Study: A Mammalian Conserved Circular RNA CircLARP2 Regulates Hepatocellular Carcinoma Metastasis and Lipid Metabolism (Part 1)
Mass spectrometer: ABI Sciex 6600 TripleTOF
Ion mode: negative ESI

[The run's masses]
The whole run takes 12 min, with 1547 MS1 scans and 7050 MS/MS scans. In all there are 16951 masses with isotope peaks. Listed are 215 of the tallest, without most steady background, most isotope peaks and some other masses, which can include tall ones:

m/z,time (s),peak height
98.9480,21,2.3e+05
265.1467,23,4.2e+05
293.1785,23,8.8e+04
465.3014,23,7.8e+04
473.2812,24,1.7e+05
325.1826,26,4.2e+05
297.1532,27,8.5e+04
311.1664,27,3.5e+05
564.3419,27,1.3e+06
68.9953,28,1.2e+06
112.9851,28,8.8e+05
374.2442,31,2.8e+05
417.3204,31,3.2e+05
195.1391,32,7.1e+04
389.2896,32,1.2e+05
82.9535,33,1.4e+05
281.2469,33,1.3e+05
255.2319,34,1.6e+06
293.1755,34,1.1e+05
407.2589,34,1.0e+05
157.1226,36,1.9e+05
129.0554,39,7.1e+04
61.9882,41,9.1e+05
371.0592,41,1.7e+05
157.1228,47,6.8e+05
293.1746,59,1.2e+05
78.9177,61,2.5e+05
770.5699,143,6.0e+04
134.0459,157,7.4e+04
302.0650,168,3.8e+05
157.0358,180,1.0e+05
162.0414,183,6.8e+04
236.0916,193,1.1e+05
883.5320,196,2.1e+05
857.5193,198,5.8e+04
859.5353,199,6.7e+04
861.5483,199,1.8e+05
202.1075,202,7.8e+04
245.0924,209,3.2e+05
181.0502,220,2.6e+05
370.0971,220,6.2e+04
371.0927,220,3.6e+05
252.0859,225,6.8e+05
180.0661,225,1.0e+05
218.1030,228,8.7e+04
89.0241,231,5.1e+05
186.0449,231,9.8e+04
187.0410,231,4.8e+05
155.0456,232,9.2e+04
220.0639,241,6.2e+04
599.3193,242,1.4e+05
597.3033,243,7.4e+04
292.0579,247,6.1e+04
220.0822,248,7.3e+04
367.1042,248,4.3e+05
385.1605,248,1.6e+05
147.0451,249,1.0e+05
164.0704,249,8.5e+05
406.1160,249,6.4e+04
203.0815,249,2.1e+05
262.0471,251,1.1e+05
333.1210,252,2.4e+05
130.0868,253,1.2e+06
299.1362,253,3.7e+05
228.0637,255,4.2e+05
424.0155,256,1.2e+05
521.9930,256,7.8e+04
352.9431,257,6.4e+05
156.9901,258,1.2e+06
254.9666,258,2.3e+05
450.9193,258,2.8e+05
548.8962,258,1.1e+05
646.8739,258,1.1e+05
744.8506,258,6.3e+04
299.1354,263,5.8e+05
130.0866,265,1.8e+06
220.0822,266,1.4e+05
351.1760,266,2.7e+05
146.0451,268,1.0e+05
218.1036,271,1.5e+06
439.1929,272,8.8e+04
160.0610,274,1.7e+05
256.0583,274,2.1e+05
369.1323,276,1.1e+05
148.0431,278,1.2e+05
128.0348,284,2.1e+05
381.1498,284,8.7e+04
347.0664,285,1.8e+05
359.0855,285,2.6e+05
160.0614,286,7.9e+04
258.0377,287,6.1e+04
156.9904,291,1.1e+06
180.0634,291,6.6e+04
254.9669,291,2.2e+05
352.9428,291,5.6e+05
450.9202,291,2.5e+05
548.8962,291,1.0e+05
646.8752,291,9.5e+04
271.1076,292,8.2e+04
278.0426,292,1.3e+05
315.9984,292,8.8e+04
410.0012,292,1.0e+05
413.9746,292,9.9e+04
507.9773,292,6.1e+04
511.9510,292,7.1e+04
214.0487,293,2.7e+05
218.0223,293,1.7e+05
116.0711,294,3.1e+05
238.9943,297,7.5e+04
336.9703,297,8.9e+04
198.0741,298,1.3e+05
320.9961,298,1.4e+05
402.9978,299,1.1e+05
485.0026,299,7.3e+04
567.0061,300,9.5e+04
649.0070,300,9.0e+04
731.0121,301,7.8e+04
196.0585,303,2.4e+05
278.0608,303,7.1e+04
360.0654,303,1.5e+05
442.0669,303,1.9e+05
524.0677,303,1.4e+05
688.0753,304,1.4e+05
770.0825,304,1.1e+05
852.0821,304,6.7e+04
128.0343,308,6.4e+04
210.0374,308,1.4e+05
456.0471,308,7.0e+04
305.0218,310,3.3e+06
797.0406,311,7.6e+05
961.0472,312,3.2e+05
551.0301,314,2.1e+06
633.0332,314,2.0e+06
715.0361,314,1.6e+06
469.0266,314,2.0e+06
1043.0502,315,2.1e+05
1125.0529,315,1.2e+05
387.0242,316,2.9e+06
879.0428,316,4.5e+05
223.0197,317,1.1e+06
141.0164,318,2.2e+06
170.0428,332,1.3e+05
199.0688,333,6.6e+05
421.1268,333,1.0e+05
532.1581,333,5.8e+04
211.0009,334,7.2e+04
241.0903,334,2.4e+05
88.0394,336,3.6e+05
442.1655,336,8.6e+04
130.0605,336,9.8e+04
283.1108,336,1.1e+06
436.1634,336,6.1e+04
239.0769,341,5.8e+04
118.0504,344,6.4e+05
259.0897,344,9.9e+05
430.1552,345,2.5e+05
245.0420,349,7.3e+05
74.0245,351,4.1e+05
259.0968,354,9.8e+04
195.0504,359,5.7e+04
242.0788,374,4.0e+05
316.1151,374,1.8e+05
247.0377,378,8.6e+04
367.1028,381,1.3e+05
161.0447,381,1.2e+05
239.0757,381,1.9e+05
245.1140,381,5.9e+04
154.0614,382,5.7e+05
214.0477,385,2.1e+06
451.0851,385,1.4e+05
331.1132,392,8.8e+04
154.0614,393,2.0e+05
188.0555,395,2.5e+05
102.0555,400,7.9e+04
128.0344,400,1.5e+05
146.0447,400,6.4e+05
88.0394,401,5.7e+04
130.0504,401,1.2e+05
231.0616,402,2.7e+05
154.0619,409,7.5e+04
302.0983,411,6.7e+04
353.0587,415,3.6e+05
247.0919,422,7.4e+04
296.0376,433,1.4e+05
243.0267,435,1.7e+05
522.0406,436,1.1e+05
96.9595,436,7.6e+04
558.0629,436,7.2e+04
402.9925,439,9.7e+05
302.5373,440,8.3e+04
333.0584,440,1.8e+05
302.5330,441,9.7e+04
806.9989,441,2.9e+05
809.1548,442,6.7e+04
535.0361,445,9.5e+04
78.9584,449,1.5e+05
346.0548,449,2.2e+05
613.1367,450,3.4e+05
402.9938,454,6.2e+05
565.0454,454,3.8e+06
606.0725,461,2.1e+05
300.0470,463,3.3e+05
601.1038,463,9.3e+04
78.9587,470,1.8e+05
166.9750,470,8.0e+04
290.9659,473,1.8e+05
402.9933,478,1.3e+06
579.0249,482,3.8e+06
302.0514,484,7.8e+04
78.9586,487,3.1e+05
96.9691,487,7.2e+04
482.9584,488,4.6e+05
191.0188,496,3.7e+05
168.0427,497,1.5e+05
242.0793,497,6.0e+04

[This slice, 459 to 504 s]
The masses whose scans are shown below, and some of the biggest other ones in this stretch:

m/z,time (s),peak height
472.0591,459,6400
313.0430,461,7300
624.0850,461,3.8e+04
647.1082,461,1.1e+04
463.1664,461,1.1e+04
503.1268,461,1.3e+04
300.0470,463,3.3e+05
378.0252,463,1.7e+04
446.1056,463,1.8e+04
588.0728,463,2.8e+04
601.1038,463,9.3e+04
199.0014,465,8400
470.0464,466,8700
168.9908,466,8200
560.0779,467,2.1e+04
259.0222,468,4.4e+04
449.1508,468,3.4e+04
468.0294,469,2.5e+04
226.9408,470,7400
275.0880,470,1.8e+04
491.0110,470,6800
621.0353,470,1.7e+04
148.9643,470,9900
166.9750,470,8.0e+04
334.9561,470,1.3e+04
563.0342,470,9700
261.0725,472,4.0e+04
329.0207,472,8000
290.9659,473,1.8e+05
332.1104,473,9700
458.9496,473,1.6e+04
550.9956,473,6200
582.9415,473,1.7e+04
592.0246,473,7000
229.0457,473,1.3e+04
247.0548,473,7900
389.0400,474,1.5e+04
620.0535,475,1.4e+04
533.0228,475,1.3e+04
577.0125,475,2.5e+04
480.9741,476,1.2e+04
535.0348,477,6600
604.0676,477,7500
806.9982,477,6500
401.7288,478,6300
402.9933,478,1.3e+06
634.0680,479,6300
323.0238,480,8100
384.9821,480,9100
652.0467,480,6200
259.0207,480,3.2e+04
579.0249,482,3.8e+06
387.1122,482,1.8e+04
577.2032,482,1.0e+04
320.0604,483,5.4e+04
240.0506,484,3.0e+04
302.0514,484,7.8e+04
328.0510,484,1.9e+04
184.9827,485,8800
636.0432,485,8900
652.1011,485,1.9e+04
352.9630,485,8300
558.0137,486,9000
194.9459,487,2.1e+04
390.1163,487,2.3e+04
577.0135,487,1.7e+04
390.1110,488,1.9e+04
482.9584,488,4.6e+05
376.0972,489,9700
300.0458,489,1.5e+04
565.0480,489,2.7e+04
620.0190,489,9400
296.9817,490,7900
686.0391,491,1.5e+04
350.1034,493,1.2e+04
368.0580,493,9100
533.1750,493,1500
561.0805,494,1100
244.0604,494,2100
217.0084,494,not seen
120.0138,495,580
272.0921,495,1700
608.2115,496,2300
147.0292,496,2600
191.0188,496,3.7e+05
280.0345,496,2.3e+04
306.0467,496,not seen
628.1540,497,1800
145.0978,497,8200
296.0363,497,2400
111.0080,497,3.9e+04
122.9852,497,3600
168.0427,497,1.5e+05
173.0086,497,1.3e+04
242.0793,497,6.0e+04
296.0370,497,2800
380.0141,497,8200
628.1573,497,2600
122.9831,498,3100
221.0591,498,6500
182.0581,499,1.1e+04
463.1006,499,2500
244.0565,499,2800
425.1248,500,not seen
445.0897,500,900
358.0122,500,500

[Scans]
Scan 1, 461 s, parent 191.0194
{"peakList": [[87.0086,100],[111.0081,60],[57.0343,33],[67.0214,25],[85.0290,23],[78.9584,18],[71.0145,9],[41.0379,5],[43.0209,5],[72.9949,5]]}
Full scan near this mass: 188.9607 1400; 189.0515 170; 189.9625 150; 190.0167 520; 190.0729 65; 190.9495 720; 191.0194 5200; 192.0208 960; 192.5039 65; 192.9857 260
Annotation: Neutral formula C6H8O7 ([M-H]-); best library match Citric acid, SMILES O=C(O)CC(O)(CC(=O)O)C(=O)O. (Organic acids and derivatives / Carboxylic acids and derivatives).
Annotated peaks: 111.0081 C5H3O3-; 87.0086 C3H3O3-; 85.0290 C4H5O2-; 57.0343 C3H5O-

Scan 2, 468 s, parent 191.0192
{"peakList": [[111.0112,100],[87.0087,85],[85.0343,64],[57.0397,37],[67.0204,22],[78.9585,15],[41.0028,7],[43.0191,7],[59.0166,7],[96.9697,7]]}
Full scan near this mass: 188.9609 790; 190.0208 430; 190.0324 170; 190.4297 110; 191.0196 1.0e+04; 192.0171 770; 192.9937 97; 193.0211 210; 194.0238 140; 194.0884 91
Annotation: [M-H]- of C6H8O7, probably Citric acid, O=C(O)CC(O)(CC(=O)O)C(=O)O. Some main peaks are unassigned, so the spectrum may be mixed.

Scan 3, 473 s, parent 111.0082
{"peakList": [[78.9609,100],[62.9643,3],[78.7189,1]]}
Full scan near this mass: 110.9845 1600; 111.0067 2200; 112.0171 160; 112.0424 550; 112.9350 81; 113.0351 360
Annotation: This mass peaks at the same time as that of scan 1, whose fragments include this mass, so it may be a piece broken off in the ion source. Without that clue: Likely formula C5H4O3 ([M-H]-, ion C5H3O3-). Some main peaks are unassigned, so the spectrum may be mixed.

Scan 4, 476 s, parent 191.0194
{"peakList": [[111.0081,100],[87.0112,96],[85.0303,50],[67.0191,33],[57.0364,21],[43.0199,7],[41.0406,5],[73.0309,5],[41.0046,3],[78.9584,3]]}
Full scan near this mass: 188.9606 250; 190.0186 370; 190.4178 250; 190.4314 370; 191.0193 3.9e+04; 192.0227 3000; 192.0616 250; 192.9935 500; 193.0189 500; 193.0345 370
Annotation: Level 2: Citric acid | C6H8O7 | [M-H]- | O=C(O)CC(O)(CC(=O)O)C(=O)O.
Annotated peaks: 111.0081 C5H3O3-; 85.0303 C4H5O2-; 67.0191 C4H3O-; 41.0046 C2HO-

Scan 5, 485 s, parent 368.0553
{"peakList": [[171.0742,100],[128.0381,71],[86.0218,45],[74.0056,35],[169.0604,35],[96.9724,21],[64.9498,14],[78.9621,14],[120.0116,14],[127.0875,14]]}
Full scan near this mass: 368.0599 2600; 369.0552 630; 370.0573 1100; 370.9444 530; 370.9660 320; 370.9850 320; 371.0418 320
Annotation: The ion is C11H18N3O7S2-. Class: Carboxylic acids and derivatives.
Annotated peaks: 169.0604 C7H9N2O3-; 127.0875 C6H11N2O-; 120.0116 C3H6NO2S-; 74.0056 C2H4NS-

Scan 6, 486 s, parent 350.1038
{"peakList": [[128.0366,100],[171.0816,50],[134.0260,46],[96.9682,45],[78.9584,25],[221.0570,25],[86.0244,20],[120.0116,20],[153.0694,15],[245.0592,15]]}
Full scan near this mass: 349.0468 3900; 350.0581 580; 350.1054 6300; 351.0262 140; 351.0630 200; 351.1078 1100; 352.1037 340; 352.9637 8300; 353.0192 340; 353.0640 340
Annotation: Best ion formula, uncertain: C12H20N3O7S-.
Annotated peaks: 245.0592 C9H13N2O4S-; 221.0570 C10H9N2O4-; 134.0260 C7H4NO2-; 128.0366 C5H6NO3-; 120.0116 C3H6NO2S-; 86.0244 C3H4NO2-

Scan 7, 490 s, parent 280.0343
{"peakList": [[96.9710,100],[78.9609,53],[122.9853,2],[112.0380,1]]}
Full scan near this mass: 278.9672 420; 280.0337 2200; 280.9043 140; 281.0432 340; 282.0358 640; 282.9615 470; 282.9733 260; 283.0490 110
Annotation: Likely inorganic or metal-containing ion.

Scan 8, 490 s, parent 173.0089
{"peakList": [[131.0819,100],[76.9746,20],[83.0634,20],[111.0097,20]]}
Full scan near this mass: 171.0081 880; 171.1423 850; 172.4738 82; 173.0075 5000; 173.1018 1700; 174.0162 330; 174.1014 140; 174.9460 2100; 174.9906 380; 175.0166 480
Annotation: Best ion formula, uncertain: C6H5O6-. Some main peaks are unassigned, so the spectrum may be mixed.

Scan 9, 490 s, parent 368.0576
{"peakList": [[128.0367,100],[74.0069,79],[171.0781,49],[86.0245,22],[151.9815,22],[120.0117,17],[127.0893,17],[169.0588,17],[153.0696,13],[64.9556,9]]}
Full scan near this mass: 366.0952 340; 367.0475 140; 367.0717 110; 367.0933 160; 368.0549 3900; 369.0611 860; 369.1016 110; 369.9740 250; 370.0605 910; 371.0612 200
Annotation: [M-H]- of C11H19N3O7S2; best candidate, uncertain: NC(CCC(=O)NC(CSSCC(N)C(=O)O)C(=O)O)C(=O)O. Class: Carboxylic acids and derivatives.
Annotated peaks: 171.0781 C7H11N2O3-; 153.0696 C4H13N2O2S-; 128.0367 C5H6NO3-; 120.0117 C3H6NO2S-; 86.0245 C3H4NO2-; 74.0069 C2H4NS-
Structure candidates for C11H19N3O7S2 [M-H]-, most likely first: NC(CCC(=O)NC(CSSCC(N)C(=O)O)C(=O)O)C(=O)O: 63%; gamma-glutamylcystine, NC(CCC(=O)C(SSCC(N)C(=O)O)C(N)C(=O)O)C(=O)O: 5%; other: 32%

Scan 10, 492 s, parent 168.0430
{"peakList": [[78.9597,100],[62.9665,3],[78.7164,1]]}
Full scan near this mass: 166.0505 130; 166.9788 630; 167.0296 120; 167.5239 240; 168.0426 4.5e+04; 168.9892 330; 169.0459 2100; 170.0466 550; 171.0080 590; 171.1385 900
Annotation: Likely formula C4H12NO4P ([M-H]-, ion C4H11NO4P-). Class: Organic phosphoric acids and derivatives. A better scan would help confirm this.
Annotated peaks: 78.9597 O3P-
Structure candidates for C4H12NO4P [M-H]-, most likely first: Demanyl phosphate, CN(C)CCOP(=O)(O)O: 31%; 2-(ethylamino)ethyl dihydrogen phosphate, CCNCCOP(=O)(O)O: 5%; other: 64%

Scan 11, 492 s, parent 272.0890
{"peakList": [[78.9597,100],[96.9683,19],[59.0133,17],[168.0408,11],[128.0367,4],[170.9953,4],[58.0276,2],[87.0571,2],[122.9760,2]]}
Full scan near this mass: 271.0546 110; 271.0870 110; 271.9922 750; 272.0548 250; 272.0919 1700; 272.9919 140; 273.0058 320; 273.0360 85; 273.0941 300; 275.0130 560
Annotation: Fragments with one fitting formula: 59.0133 C2H3O2-. Formula candidates: C8H19NO7P-, score 0.36. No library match.

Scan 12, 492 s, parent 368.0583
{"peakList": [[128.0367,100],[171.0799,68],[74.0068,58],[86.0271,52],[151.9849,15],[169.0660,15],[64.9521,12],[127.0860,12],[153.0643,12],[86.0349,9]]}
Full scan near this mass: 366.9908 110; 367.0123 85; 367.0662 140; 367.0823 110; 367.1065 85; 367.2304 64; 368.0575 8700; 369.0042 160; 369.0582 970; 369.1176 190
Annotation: [M-H]- of C11H19N3O7S2; best candidate, uncertain: NC(CCC(=O)NC(CSSCC(N)C(=O)O)C(=O)O)C(=O)O. Class: Carboxylic acids and derivatives.
Annotated peaks: 169.0660 C4H13N2O3S-; 128.0367 C5H6NO3-; 74.0068 C2H4NS-; 64.9521 HS2-
Structure candidates for C11H19N3O7S2 [M-H]-, most likely first: NC(CCC(=O)NC(CSSCC(N)C(=O)O)C(=O)O)C(=O)O: 62%; gamma-glutamylcystine, NC(CCC(=O)C(SSCC(N)C(=O)O)C(N)C(=O)O)C(=O)O: 5%; other: 33%

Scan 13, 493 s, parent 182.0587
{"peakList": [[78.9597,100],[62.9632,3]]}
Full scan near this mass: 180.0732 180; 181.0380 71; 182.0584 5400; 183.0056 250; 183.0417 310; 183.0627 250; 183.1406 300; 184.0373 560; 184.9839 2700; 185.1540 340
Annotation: Likely formula C5H14NO4P ([M-H]-, ion C5H13NO4P-). Class: Organic phosphoric acids and derivatives.
Annotated peaks: 78.9597 O3P-
Structure candidates for C5H14NO4P [M-H]-, most likely first: 2-(propylamino)ethyl dihydrogen phosphate, CCCNCCOP(=O)(O)O (in silico): 7%; Phosphocholine, C[N+](C)(C)CCOP(=O)([O-])O: 6%; other: 87%

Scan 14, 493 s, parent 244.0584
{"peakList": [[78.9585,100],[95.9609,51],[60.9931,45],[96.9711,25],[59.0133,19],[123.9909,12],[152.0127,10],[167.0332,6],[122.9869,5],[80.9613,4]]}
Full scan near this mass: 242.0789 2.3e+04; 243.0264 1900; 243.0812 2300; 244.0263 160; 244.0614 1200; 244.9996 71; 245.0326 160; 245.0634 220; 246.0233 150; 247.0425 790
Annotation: Fragments with one fitting formula: 59.0133 C2H3O2-. Formula candidates: C6H15NO7P-, score 0.44. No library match.

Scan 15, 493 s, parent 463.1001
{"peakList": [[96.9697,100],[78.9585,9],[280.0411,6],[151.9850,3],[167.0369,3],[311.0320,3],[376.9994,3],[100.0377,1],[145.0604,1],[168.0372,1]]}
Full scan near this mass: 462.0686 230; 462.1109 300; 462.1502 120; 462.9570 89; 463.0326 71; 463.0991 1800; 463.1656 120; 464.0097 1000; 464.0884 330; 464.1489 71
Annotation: No formula scored well. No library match.

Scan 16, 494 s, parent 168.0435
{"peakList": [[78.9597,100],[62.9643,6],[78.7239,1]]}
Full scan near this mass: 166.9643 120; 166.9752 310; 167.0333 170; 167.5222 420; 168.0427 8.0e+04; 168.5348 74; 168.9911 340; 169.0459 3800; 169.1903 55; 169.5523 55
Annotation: The ion is C4H11NO4P-. May be an in-source fragment.
Annotated peaks: 78.9597 O3P-

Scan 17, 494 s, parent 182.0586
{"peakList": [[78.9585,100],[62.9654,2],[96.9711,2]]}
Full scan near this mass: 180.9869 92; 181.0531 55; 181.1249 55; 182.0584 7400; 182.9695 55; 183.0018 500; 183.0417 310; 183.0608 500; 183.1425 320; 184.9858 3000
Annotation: Likely formula C5H14NO4P ([M-H]-, ion C5H13NO4P-). Class: Organic phosphoric acids and derivatives.
Annotated peaks: 78.9585 O3P-
Structure candidates for C5H14NO4P [M-H]-, most likely first: 2-(propylamino)ethyl dihydrogen phosphate, CCCNCCOP(=O)(O)O (in silico): 7%; Phosphocholine, C[N+](C)(C)CCOP(=O)([O-])O: 6%; other: 87%

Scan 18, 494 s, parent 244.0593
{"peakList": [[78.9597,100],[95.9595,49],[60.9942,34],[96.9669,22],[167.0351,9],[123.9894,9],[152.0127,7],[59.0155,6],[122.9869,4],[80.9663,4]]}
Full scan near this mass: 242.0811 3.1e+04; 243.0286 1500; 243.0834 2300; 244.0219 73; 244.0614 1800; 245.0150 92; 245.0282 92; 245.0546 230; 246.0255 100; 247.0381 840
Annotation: Best ion formula, uncertain: C6H15NO7P-. This ion alone may not settle the call.
Annotated peaks: 152.0127 C3H7NO4P-; 78.9597 O3P-; 60.9942 CHO3-

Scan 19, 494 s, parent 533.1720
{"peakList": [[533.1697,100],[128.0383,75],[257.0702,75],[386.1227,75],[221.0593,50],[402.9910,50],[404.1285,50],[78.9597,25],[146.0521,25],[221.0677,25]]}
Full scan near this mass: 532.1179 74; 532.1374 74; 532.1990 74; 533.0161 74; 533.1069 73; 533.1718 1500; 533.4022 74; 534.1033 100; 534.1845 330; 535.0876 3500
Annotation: Best ion formula, uncertain: C20H29N4O13-. This ion alone may not settle the call.

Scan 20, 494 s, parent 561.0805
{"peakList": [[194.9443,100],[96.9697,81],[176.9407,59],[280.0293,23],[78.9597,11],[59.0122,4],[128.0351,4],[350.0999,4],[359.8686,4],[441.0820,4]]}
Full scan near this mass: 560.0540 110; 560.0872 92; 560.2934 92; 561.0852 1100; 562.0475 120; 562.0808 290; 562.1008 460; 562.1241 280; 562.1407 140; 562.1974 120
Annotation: Likely inorganic or metal-containing ion.

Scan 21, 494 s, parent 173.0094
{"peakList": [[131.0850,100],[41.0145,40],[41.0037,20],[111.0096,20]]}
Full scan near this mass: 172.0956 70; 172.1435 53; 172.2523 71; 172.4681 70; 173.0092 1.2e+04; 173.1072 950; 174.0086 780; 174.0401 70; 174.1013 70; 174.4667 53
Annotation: The ion is C6H5O6-. This ion alone may not settle the call. Some main peaks are unassigned, so the spectrum may be mixed.

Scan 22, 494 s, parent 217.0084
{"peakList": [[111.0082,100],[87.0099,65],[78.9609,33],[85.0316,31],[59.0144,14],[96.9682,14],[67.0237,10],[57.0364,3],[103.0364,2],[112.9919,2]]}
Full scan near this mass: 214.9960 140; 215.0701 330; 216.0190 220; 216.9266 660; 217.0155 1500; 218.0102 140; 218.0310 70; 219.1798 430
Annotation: No formula scored well. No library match.

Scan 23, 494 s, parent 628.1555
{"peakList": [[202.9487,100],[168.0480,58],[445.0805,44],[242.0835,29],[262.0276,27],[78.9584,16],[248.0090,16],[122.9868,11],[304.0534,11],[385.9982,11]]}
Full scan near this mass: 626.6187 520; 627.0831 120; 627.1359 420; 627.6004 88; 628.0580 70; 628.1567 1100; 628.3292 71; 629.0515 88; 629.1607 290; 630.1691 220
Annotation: Precursor loses C12H20O10 to 304.0534. Formula candidates: C23H36NO15P2-, score 0.50. Top candidate: [M-H]- of C23H37NO15P2. If C23H36NO15P2-: fragment formulas: 248.0090 C4H12NO7P2-, 242.0835 C14H12NO3-, 78.9584 O3P-. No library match.

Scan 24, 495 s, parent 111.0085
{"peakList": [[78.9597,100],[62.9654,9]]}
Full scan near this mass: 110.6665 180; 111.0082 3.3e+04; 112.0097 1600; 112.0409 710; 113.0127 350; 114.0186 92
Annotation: This mass peaks at the same time as that of scan 1, whose fragments include this mass, so it may be a piece formed before the scan. From this scan alone: Likely formula C5H4O3 ([M-H]-, ion C5H3O3-). Some main peaks are unassigned, so the spectrum may be mixed.

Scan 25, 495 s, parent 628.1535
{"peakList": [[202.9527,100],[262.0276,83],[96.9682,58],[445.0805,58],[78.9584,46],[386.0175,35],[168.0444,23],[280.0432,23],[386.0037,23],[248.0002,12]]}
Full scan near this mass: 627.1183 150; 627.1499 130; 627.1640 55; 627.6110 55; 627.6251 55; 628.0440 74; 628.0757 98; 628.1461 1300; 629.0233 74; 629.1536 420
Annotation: Formula candidates: C23H36NO15P2-, score 0.11. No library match.

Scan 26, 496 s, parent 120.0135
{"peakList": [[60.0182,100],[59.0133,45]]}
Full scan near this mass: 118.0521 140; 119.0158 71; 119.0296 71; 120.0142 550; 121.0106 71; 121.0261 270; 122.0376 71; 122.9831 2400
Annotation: Likely formula C3H7NO2S ([M-H]-, ion C3H6NO2S-). Some main peaks are unassigned, so the spectrum may be mixed.

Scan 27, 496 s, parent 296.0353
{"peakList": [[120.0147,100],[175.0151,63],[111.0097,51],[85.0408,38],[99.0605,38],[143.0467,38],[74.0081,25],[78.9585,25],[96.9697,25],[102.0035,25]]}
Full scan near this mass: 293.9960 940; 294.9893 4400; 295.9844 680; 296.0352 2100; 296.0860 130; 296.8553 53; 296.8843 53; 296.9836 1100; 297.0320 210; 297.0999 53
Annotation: Likely inorganic or metal-containing ion. A better scan would help confirm this.

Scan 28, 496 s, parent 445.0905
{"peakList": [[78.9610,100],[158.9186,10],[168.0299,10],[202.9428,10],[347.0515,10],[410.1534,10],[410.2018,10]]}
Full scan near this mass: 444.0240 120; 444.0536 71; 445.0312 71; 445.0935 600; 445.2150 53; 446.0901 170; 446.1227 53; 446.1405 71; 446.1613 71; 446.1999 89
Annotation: Likely inorganic or metal-containing ion. A better scan would help confirm this.

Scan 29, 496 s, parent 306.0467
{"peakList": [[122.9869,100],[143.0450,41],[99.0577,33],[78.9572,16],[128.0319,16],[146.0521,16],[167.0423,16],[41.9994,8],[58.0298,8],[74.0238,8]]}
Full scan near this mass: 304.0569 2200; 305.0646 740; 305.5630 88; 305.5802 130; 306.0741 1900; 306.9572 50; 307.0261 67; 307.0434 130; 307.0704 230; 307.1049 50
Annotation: Fragments with one fitting formula: 143.0450 C5H7N2O3-, 99.0577 C4H7N2O-, 74.0238 C2H4NO2-, 58.0298 C2H4NO-. No formula scored well. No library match.

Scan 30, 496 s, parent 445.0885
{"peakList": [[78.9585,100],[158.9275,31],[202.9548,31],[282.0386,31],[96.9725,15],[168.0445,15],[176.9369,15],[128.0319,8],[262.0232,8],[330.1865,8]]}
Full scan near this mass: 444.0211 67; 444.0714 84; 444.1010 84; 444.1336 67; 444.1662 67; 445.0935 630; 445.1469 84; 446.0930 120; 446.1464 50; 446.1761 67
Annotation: Likely inorganic or metal-containing ion. A better scan would help confirm this.

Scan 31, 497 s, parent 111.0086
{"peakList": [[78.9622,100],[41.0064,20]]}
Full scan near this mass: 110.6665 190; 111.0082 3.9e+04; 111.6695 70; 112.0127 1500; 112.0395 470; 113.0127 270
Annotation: This mass peaks at the same time as that of scan 1, which has this ion among its fragments, so it may be a piece formed before the scan. Without that clue: The ion is C5H3O3-. Some main peaks are unassigned, so the spectrum may be mixed.

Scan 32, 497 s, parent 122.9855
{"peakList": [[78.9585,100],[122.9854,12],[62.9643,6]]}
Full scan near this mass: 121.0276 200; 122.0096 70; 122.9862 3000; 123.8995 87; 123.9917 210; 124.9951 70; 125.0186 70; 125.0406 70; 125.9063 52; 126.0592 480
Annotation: Likely formula C2H5O4P ([M-H]-, ion C2H4O4P-).
Annotated peaks: 122.9854 C2H4O4P- precursor; 78.9585 O3P-
Structure candidates for C2H5O4P [M-H]-, most likely first: 1-hydroxyethenylphosphonic acid, C=C(O)P(=O)(O)O: 18%; phosphonoacetaldehyde, O=CCP(=O)(O)O: 18%; oxiran-2-ylphosphonic acid, O=P(O)(O)C1CO1: 10%; other: 54%

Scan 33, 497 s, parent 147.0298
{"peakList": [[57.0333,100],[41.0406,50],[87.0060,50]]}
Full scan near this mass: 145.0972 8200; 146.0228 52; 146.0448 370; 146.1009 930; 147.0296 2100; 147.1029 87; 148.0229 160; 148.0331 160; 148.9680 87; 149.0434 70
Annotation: The ion is C5H7O5-.
Annotated peaks: 57.0333 C3H5O-; 41.0406 C3H5-

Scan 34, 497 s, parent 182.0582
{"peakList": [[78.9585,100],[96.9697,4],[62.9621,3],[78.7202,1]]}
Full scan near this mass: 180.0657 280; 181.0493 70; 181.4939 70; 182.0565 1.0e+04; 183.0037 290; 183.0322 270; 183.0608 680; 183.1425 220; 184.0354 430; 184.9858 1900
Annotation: Likely formula C5H14NO4P ([M-H]-, ion C5H13NO4P-). Class: Organic phosphoric acids and derivatives.
Annotated peaks: 78.9585 O3P-
Structure candidates for C5H14NO4P [M-H]-, most likely first: 2-(propylamino)ethyl dihydrogen phosphate, CCCNCCOP(=O)(O)O (in silico): 7%; Phosphocholine, C[N+](C)(C)CCOP(=O)([O-])O: 6%; other: 87%

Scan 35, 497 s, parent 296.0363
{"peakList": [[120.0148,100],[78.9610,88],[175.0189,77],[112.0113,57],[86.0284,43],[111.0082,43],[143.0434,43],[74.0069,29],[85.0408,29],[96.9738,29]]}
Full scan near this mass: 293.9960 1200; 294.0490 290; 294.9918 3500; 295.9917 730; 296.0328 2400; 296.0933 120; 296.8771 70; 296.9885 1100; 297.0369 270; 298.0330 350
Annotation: Best ion formula, uncertain: C8H14N3O5S2-.
Annotated peaks: 175.0189 C5H7N2O3S-; 111.0082 C5H3O3-; 96.9738 C4HOS-; 85.0408 C3H5N2O-; 74.0069 C2H4NS-

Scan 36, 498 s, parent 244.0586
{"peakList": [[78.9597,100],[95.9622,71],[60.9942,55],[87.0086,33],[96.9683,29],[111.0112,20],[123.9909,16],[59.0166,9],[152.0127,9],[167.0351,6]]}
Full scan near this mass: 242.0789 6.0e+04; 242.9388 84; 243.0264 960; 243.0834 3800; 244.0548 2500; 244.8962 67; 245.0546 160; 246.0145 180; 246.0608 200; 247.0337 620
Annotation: Formula candidates: C6H15NO7P-, score 0.54. If C6H15NO7P-: fragment formulas: 152.0127 C3H7NO4P-, 87.0086 C3H3O3-, 78.9597 O3P-, 60.9942 CHO3-. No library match.

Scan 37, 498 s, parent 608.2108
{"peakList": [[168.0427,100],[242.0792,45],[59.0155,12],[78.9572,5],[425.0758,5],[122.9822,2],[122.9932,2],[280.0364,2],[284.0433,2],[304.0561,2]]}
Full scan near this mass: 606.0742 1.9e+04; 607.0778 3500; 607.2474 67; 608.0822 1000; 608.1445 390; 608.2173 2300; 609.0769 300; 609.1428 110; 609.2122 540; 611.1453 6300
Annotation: Formula candidates: C32H34NO11-, score 0.23. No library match.

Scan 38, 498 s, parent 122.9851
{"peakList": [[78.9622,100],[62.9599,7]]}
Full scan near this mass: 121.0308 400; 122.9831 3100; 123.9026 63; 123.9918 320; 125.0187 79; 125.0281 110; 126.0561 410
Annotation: Best ion formula, uncertain: C2H4O4P-. A better scan would help confirm this. Some main peaks are unassigned, so the spectrum may be mixed.

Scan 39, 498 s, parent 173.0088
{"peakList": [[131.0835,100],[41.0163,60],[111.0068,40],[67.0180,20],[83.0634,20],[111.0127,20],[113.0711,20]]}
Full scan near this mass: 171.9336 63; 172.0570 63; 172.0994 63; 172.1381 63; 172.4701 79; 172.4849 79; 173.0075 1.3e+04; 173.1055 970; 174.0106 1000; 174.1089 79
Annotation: The ion is C6H5O6-. This ion alone may not settle the call. Some main peaks are unassigned, so the spectrum may be mixed.

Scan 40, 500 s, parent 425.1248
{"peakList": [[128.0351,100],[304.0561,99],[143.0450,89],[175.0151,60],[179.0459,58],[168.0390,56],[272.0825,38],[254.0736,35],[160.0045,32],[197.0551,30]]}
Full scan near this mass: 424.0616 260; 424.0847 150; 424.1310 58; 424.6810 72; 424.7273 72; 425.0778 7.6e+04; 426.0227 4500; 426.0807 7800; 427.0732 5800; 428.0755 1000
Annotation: Fragments with one fitting formula: 143.0450 C5H7N2O3-, 128.0351 C5H6NO3-. No formula scored well. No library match.

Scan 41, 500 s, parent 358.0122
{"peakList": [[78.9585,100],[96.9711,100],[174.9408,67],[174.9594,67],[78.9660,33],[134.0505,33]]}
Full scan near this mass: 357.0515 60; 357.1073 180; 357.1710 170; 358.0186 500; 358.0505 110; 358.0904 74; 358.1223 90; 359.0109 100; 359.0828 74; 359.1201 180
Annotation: Likely inorganic or metal-containing ion.

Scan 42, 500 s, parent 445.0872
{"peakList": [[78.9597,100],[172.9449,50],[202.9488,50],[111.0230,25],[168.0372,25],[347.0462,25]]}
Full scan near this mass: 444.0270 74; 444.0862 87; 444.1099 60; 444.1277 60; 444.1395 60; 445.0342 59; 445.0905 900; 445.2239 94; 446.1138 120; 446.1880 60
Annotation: Likely inorganic or metal-containing ion.

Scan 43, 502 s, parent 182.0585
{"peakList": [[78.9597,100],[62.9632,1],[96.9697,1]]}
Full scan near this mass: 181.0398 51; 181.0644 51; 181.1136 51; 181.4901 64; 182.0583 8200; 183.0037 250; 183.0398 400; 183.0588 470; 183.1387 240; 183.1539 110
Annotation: Likely formula C5H14NO4P ([M-H]-, ion C5H13NO4P-).
Annotated peaks: 78.9597 O3P-
Structure candidates for C5H14NO4P [M-H]-, most likely first: 2-(propylamino)ethyl dihydrogen phosphate, CCCNCCOP(=O)(O)O (in silico): 7%; Phosphocholine, C[N+](C)(C)CCOP(=O)([O-])O: 6%; other: 87%

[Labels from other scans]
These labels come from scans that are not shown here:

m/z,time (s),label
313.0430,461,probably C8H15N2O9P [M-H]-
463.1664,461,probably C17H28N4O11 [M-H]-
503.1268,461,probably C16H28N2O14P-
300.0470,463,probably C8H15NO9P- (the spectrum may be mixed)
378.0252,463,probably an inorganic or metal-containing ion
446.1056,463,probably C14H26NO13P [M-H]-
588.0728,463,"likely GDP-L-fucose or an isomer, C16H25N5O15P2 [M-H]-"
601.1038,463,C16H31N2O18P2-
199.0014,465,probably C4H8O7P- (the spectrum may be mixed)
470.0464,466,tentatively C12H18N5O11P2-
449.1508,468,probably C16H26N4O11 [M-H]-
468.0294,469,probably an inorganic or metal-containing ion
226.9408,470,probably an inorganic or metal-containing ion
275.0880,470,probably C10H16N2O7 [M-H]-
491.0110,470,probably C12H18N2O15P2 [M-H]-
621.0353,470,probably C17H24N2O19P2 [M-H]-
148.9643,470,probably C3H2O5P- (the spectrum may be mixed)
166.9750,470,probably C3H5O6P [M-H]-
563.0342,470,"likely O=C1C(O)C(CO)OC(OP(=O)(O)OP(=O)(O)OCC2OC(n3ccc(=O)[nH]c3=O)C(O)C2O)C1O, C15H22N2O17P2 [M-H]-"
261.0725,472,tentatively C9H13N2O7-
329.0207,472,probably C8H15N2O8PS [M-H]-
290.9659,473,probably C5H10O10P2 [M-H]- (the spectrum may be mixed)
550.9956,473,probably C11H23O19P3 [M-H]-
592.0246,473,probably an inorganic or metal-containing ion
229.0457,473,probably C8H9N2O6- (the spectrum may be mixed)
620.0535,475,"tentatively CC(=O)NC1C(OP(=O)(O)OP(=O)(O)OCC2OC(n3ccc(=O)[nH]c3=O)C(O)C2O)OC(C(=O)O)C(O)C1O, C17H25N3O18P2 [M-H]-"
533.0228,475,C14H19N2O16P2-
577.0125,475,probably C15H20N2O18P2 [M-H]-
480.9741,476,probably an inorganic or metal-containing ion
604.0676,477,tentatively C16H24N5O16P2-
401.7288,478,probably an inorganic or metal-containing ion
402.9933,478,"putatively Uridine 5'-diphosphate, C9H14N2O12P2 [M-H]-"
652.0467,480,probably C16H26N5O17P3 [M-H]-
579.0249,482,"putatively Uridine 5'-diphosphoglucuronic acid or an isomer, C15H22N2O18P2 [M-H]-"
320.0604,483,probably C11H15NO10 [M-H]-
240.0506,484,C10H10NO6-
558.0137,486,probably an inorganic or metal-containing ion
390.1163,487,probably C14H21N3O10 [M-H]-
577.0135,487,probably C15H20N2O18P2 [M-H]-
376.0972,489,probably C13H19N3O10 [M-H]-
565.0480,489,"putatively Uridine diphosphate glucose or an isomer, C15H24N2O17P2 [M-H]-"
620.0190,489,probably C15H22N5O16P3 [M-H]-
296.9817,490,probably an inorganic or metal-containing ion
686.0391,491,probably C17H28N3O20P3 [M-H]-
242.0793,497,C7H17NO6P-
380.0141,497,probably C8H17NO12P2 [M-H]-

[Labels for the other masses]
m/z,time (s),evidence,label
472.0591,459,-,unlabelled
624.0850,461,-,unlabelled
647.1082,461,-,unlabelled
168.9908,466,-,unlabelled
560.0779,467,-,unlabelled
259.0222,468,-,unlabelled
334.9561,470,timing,probably [2M-H]- of the molecule that gives 166.9750 (C3H5O6P)
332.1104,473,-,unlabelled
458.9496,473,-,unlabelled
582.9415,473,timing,probably [2M-H]- of the molecule that gives 290.9659 (C5H10O10P2)
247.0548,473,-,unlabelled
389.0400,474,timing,probably [M+CH3COO]- of the molecule that gives 329.0207 (C8H15N2O8PS)
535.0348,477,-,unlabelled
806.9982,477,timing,probably [2M-H]- of the molecule that gives 402.9933 (putatively Uridine 5'-diphosphate)
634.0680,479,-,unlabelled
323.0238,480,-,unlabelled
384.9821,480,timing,probably [M-H-H2O]- of the molecule that gives 402.9933 (putatively Uridine 5'-diphosphate)
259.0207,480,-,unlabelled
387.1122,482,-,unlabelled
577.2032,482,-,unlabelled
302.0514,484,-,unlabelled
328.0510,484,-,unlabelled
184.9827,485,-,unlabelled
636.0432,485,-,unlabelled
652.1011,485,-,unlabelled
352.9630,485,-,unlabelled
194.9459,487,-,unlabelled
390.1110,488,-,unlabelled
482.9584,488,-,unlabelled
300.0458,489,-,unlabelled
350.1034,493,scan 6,tentatively C12H20N3O7S-
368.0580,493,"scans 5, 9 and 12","tentatively NC(CCC(=O)NC(CSSCC(N)C(=O)O)C(=O)O)C(=O)O, C11H19N3O7S2 [M-H]-"
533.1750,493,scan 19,tentatively C20H29N4O13-
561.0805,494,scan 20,probably an inorganic or metal-containing ion
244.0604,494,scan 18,tentatively C6H15NO7P-
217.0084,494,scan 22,unlabelled
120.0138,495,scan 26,probably C3H7NO2S [M-H]- (the spectrum may be mixed)
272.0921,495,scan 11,unlabelled
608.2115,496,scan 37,unlabelled
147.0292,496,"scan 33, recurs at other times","C5H7O5- (perhaps background, or a peak's tail)"
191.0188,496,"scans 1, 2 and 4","putatively Citric acid, C6H8O7 [M-H]-"
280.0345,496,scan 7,probably an inorganic or metal-containing ion
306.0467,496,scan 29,unlabelled
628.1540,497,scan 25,unlabelled
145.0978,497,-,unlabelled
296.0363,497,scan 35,tentatively C8H14N3O5S2-
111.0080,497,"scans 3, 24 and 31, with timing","C5H3O3-, probably an in-source fragment of the molecule that gives 191.0188 (putatively Citric acid)"
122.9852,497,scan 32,probably C2H5O4P [M-H]-
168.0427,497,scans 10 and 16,probably C4H12NO4P [M-H]-
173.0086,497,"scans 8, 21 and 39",tentatively C6H5O6- (the spectrum may be mixed)
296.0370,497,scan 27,probably an inorganic or metal-containing ion
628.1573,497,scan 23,unlabelled
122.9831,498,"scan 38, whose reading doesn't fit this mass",unlabelled
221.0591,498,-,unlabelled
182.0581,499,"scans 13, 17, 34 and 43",probably C5H14NO4P [M-H]-
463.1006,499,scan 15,unlabelled
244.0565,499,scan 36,unlabelled
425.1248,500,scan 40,unlabelled
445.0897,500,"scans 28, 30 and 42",probably an inorganic or metal-containing ion
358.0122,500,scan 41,probably an inorganic or metal-containing ion

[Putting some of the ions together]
- At 470 s, 2 masses probably come from one molecule, C3H5O6P: 166.9750 [M-H]- and 334.9561 [2M-H]-.
- At 472 s, 2 masses probably come from one molecule, C8H15N2O8PS: 329.0207 [M-H]- and 389.0400 [M+CH3COO]-.
- At 473 s, 2 masses probably come from one molecule, C5H10O10P2: 290.9659 [M-H]- and 582.9415 [2M-H]-.
- At 478 s, 3 masses probably come from one molecule, putatively Uridine 5'-diphosphate (C9H14N2O12P2): 402.9933 [M-H]-, 384.9821 [M-H-H2O]- and 806.9982 [2M-H]-.
- At 496 s, 2 masses probably come from one molecule, putatively Citric acid (C6H8O7): 191.0188 [M-H]- and 111.0080 fragment.